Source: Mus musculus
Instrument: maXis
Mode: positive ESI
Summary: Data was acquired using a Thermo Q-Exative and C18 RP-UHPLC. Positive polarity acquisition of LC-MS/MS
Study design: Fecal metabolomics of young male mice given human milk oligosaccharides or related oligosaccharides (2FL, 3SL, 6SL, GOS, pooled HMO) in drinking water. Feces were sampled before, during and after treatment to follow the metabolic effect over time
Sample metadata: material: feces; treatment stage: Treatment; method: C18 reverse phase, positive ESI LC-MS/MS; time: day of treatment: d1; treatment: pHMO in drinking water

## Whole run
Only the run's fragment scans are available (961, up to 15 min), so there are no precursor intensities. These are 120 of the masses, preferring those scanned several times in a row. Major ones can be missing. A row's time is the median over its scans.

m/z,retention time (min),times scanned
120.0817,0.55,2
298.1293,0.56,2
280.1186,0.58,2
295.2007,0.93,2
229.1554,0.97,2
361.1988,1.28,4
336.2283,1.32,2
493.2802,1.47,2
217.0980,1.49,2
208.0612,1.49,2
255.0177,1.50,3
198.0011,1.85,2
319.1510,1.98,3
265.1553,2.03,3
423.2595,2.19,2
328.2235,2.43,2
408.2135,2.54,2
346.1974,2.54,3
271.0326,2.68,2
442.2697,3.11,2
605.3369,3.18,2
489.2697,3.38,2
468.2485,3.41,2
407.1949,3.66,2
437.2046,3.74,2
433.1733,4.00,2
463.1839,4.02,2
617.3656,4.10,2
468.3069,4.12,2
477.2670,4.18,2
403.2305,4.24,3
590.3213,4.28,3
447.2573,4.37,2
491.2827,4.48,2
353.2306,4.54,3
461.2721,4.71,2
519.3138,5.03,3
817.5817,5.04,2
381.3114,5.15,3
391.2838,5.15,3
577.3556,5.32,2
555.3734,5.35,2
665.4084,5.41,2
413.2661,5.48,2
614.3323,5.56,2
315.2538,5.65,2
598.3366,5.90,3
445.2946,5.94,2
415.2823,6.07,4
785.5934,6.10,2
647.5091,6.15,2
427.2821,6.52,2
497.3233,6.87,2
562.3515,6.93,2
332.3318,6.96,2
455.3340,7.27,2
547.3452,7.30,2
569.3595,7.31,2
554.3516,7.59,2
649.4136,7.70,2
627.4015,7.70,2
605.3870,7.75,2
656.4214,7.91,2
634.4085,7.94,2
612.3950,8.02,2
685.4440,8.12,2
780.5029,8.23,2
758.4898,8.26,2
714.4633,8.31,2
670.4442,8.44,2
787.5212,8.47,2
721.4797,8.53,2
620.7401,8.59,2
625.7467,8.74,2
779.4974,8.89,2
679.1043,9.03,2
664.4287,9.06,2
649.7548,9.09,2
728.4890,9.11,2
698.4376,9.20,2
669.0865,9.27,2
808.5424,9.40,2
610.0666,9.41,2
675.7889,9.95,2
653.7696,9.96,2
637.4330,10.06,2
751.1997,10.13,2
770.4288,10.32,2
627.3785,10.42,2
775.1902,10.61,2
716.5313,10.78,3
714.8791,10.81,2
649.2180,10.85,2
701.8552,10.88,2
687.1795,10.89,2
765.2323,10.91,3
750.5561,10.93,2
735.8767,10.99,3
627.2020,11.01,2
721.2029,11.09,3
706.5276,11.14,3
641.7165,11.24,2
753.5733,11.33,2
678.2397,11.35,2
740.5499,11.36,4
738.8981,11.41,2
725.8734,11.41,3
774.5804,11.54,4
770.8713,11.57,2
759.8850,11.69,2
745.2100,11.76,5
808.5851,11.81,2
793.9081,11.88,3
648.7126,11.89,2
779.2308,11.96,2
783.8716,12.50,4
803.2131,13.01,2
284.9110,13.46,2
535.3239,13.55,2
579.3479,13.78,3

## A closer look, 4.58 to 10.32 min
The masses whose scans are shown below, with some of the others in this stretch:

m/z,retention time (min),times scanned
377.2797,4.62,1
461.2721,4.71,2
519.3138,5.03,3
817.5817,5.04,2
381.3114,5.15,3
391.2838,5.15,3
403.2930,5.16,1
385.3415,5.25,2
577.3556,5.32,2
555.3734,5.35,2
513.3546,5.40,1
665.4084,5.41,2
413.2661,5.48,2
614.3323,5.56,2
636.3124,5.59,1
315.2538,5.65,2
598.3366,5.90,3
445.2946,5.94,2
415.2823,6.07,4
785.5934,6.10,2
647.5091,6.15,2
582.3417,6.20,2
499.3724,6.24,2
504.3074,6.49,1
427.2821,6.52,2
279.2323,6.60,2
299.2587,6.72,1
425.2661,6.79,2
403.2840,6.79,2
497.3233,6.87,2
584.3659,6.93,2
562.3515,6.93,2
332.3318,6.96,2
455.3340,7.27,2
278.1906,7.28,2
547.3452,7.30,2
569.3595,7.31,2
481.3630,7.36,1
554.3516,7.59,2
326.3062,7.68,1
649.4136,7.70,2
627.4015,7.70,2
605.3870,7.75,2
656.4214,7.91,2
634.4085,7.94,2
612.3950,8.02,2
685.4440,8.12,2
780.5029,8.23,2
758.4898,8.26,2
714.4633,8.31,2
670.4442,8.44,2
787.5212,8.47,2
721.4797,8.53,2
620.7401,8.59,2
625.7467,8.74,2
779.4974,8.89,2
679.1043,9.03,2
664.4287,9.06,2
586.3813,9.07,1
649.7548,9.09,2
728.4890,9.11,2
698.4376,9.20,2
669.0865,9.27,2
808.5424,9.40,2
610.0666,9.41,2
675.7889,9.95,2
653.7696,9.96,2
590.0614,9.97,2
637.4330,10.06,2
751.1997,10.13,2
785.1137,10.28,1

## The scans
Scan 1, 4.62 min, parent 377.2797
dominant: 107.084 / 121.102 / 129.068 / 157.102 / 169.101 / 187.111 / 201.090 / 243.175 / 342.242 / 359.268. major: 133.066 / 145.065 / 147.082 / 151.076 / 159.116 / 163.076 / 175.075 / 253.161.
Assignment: Ion formula probably C22H37N2O3+.
Peaks:
  121.102 C9H13+
  145.065 C10H9O+
  151.076 C9H11O2+
  157.102 C12H13+
  159.116 C12H15+
  163.076 C10H11O2+
  169.101 C13H13+
  175.075 C11H11O2+
  187.111 C13H15O+
  243.175 C17H23O+
  342.242 C22H32NO2+
  359.268 C22H35N2O2+

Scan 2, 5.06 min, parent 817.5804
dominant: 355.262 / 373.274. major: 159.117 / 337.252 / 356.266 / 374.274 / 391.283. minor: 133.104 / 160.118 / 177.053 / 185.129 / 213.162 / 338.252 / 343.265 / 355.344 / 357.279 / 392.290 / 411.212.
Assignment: Ion formula probably C48H81O10+.
Peaks:
  159.117 C12H15+
  337.252 C24H33O+
  355.262 C24H35O2+
  357.279 C24H37O2+
  373.274 C24H37O3+
  391.283 C24H39O4+
  411.212 C32H27+

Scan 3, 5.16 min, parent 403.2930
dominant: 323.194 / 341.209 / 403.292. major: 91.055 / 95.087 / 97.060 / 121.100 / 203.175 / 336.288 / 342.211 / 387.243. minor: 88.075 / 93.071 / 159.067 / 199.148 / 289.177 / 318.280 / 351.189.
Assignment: Fragments with one fitting formula: 91.055 C7H7+, 88.075 C4H10NO+. Possible markers: 91.055 (benzyl or tropylium). No formula scored well. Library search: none.

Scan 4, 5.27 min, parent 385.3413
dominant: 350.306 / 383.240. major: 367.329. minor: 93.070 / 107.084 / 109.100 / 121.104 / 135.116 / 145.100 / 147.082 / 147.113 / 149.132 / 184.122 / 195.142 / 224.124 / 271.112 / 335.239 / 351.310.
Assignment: Ion formula probably C22H45N2O3+. A better scan would help confirm this.

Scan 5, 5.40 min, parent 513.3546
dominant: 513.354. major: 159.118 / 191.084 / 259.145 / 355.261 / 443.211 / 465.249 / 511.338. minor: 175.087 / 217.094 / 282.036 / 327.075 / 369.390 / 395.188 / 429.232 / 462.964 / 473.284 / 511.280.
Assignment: Ion formula probably C30H50NaO5+. Much of the strong signal is not assigned to this ion.

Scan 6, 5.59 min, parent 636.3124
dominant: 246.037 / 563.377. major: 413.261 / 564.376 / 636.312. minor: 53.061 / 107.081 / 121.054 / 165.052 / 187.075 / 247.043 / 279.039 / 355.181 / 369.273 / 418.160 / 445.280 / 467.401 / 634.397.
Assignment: Fragments with one fitting formula: 107.081 C3H11N2O2+. No formula scored well. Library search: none.

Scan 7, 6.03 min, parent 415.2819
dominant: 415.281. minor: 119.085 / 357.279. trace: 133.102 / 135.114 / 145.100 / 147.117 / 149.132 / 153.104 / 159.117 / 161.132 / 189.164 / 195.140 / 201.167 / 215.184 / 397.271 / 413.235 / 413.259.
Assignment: Ion formula C24H40NaO4+; adduct and structure open. Likely class: Steroids and steroid derivatives.
Peaks:
  119.085 C9H11+
  147.117 C11H15+
  149.132 C11H17+
  159.117 C12H15+
  161.132 C12H17+
  189.164 C14H21+
  357.279 C24H37O2+
  397.271 C24H38NaO3+
  415.281 precursor

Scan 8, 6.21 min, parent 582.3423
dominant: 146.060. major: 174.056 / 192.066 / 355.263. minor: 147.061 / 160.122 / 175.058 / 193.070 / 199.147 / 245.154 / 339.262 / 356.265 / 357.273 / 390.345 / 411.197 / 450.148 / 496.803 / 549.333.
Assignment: Ion C34H48NO7+, likely [M+H]+ of C34H47NO7; structure open. Likely class: Steroids and steroid derivatives. A better scan would help confirm this.
Peaks:
  146.060 C9H8NO+
  174.056 C10H8NO2+
  192.066 C10H10NO3+
  199.147 C15H19+
  245.154 C16H21O2+
  355.263 C24H35O2+
Ranked candidates for C34H47NO7 [M+H]+:
  CC(CCC(=O)O)C1CCC2C3C(O)CC4CC(OC(=O)CC5C(=O)Nc6ccccc65)CCC4(C)C3CC(O)C12C (in silico): 15%
  none of these: 85%

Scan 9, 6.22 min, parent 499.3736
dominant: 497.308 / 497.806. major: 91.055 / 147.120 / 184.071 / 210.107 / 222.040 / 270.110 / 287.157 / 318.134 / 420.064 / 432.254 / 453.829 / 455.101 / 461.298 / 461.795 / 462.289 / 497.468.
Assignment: Fragments with one fitting formula: 91.055 C7H7+. Possible markers: 91.055 (benzyl or tropylium). No formula scored well. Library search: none.

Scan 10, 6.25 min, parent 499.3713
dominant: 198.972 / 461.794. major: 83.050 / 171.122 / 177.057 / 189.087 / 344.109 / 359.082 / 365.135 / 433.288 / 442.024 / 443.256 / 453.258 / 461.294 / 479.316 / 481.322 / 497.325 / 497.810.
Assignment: Fragments with one fitting formula: 83.050 C5H7O+. No formula scored well. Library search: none.

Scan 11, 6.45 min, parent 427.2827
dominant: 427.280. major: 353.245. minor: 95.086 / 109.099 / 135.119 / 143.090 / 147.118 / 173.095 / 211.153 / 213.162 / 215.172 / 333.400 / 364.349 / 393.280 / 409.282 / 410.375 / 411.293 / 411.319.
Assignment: Ion formula C25H40NaO4+; adduct and structure open. Another ion of the same compound would help confirm this.

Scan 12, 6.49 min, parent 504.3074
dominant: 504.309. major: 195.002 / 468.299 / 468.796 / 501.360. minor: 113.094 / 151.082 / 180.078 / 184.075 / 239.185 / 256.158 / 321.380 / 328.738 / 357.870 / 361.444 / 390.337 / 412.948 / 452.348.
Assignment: Level 4: C25H47NO7P+.
Peaks:
  180.078 C6H15NO3P+
  504.309 precursor

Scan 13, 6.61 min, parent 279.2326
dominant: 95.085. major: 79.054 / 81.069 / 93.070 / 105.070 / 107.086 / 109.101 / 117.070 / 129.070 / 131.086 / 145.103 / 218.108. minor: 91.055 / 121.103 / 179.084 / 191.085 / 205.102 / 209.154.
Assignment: Likely the lipid FA 18:3 (C18H30O2, [M+H]+).
Peaks:
  79.054 C6H7+
  81.069 C6H9+
  91.055 C7H7+
  93.070 C7H9+
  95.085 C7H11+
  105.070 C8H9+
  107.086 C8H11+
  109.101 C8H13+
  117.070 C9H9+
  129.070 C10H9+
  131.086 C10H11+
  209.154 C13H21O2+

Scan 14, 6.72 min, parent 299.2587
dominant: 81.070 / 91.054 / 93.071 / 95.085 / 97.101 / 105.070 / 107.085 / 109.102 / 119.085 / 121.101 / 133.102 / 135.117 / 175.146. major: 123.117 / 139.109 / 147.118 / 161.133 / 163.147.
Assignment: Ion formula C18H35O3+; adduct and structure open.
Peaks:
  81.070 C6H9+
  91.054 C7H7+
  93.071 C7H9+
  95.085 C7H11+
  97.101 C7H13+
  105.070 C8H9+
  107.085 C8H11+
  119.085 C9H11+
  121.101 C9H13+
  123.117 C9H15+
  133.102 C10H13+
  135.117 C10H15+
  161.133 C12H17+

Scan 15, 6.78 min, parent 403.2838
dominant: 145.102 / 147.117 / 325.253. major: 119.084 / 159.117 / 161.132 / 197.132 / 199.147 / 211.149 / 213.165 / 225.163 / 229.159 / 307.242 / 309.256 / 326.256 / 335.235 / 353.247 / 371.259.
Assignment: Ion formula C25H39O4+; adduct and structure open. Likely class: Steroids and steroid derivatives.
Peaks:
  145.102 C11H13+
  147.117 C11H15+
  159.117 C12H15+
  161.132 C12H17+
  197.132 C15H17+
  211.149 C16H19+
  213.165 C16H21+
  225.163 C17H21+
  229.159 C16H21O+
  307.242 C23H31+
  309.256 C23H33+
  325.253 C23H33O+
  335.235 C24H31O+
  353.247 C24H33O2+
  371.259 C24H35O3+

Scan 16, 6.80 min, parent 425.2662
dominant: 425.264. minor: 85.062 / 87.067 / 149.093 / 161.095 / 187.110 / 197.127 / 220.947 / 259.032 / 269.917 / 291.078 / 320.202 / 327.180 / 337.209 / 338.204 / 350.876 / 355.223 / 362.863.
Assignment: Ion formula probably C25H38NaO4+. A better scan would help confirm this.

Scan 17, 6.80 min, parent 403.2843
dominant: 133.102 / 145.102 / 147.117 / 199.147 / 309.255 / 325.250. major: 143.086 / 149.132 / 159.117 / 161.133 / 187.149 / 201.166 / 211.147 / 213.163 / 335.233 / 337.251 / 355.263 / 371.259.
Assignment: Ion formula probably C25H39O4+.

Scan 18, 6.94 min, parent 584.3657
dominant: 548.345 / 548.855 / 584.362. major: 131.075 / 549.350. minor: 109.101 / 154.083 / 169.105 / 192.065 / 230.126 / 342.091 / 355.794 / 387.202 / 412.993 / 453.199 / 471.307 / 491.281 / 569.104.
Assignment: Losses from the precursor: 2 H2O to 548.345. Fragments with one fitting formula: 109.101 C8H13+. No formula scored well. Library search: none.

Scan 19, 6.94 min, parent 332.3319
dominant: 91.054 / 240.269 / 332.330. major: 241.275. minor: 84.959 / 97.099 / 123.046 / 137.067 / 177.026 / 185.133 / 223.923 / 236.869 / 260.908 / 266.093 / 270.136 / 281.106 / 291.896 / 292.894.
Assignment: Tentatively Benzyl-dimethyl-tetradecylammonium, CCCCCCCCCCCCCC[N+](C)(C)Cc1ccccc1 or a related isomer (C23H42N, [M]+). Likely class: Benzene and substituted derivatives.
Peaks:
  91.054 C7H7+
  240.269 C16H34N+
  332.330 precursor

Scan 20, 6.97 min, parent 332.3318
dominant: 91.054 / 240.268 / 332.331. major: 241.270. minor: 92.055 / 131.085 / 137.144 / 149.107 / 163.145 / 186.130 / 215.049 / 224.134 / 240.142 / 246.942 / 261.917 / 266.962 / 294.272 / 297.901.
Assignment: Ion formula C23H42N+; adduct and structure open. Likely class: Benzene and substituted derivatives.
Peaks:
  91.054 C7H7+
  131.085 C10H11+
  240.268 C16H34N+
  332.331 precursor

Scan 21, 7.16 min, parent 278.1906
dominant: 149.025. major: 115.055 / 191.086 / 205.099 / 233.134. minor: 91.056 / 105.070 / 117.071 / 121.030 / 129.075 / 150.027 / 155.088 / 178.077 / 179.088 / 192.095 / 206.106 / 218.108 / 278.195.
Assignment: Ion formula C20H24N+; adduct and structure open.

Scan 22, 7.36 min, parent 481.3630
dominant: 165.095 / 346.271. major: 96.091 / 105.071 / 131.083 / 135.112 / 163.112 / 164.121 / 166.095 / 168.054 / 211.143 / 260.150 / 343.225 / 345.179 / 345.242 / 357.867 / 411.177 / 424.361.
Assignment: Fragments with one fitting formula: 163.112 C11H15O+, 135.112 C5H15N2O2+, 105.071 C8H9+. No formula scored well. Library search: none.

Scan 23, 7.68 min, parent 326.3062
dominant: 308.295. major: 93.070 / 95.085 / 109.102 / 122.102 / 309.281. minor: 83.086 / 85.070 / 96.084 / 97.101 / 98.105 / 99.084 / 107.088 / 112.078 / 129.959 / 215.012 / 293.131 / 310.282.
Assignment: Ion formula C20H40NO2+; adduct and structure open.
Peaks:
  83.086 C6H11+
  93.070 C7H9+
  95.085 C7H11+
  97.101 C7H13+
  109.102 C8H13+
  308.295 C20H38NO+

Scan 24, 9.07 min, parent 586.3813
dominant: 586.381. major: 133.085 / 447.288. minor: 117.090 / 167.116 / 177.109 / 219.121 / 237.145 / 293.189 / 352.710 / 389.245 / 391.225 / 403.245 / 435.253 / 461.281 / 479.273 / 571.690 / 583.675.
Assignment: Ion formula probably C27H56NO12+. This spectrum alone may not be enough to confirm it.

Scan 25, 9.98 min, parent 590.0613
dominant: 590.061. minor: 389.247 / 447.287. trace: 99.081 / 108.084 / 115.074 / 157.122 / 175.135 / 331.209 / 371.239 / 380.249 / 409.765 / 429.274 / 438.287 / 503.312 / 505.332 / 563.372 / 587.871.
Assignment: Fragments with one fitting formula: 157.122 C9H17O2+, 99.081 C6H11O+. No formula scored well. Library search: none.

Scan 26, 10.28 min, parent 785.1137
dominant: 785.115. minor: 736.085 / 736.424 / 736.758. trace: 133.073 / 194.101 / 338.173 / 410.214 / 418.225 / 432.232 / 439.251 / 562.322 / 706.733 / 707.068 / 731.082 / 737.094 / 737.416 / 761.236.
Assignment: Losses from the precursor: 3 H2O to 731.082, C6H6 to 707.068. No formula scored well. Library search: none.

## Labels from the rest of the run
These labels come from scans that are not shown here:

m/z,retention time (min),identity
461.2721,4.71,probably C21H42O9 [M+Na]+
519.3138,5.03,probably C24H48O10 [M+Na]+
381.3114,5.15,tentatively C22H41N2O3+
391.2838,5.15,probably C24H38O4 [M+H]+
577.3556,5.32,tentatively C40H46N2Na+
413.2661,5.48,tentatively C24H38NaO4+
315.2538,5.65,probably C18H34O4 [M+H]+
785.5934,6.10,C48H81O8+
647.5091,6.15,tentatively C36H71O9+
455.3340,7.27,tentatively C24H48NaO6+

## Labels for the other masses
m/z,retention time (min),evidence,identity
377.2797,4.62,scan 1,tentatively C22H37N2O3+
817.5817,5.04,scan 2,tentatively C48H81O10+
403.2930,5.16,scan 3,unknown
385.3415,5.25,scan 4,tentatively C22H45N2O3+
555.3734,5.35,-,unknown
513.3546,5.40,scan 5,tentatively C30H50NaO5+ (the spectrum may be mixed)
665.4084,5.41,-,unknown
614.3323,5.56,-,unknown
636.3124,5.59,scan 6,unknown
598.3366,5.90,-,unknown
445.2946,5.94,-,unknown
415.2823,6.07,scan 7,C24H40NaO4+
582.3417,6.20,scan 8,probably C34H47NO7 [M+H]+
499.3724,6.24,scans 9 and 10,unknown
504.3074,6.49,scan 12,C25H47NO7P+
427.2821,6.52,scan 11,probably C25H40NaO4+
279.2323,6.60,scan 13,"likely FA 18:3, C18H30O2 [M+H]+"
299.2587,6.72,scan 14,C18H35O3+
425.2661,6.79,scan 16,tentatively C25H38NaO4+
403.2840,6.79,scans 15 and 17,C25H39O4+
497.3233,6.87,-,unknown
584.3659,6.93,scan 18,unknown
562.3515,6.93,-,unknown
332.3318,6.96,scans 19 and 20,"tentatively Benzyl-dimethyl-tetradecylammonium or an isomer, C23H42N [M]+, usually a lab contaminant"
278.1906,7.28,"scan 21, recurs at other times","probably C20H24N+ (perhaps background, or a peak's tail)"
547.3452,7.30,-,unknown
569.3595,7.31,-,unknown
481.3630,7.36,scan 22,unknown
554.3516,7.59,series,"probably a PEG-type polymer or detergent, one of a series with steps of C2H4O"
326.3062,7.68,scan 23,C20H40NO2+
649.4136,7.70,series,"probably a PEG-type polymer or detergent, one of a series with steps of C2H4O"
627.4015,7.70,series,"probably a PEG-type polymer or detergent, one of a series with steps of C2H4O"
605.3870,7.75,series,"probably a PEG-type polymer or detergent, one of a series with steps of C2H4O"
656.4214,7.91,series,"probably a PEG-type polymer or detergent, one of a series with steps of C2H4O"
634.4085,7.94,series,"probably a PEG-type polymer or detergent, one of a series with steps of C2H4O"
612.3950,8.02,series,"probably a PEG-type polymer or detergent, one of a series with steps of C2H4O"
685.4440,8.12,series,"probably a PEG-type polymer or detergent, one of a series with steps of C2H4O"
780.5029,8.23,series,"probably a PEG-type polymer or detergent, one of a series with steps of C2H4O"
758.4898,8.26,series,"probably a PEG-type polymer or detergent, one of a series with steps of C2H4O"
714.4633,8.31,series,"probably a PEG-type polymer or detergent, one of a series with steps of C2H4O"
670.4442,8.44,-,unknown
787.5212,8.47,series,"probably a PEG-type polymer or detergent, one of a series with steps of C2H4O"
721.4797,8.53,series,"probably a PEG-type polymer or detergent, one of a series with steps of C2H4O"
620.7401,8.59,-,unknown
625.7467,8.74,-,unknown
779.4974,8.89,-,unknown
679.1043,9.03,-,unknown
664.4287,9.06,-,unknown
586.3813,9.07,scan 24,tentatively C27H56NO12+
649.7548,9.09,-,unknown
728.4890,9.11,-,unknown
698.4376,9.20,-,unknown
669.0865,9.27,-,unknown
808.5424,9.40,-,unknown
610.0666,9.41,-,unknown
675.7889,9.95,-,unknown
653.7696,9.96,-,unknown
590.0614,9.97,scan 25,unknown
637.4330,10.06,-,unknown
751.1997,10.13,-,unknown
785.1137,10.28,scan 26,unknown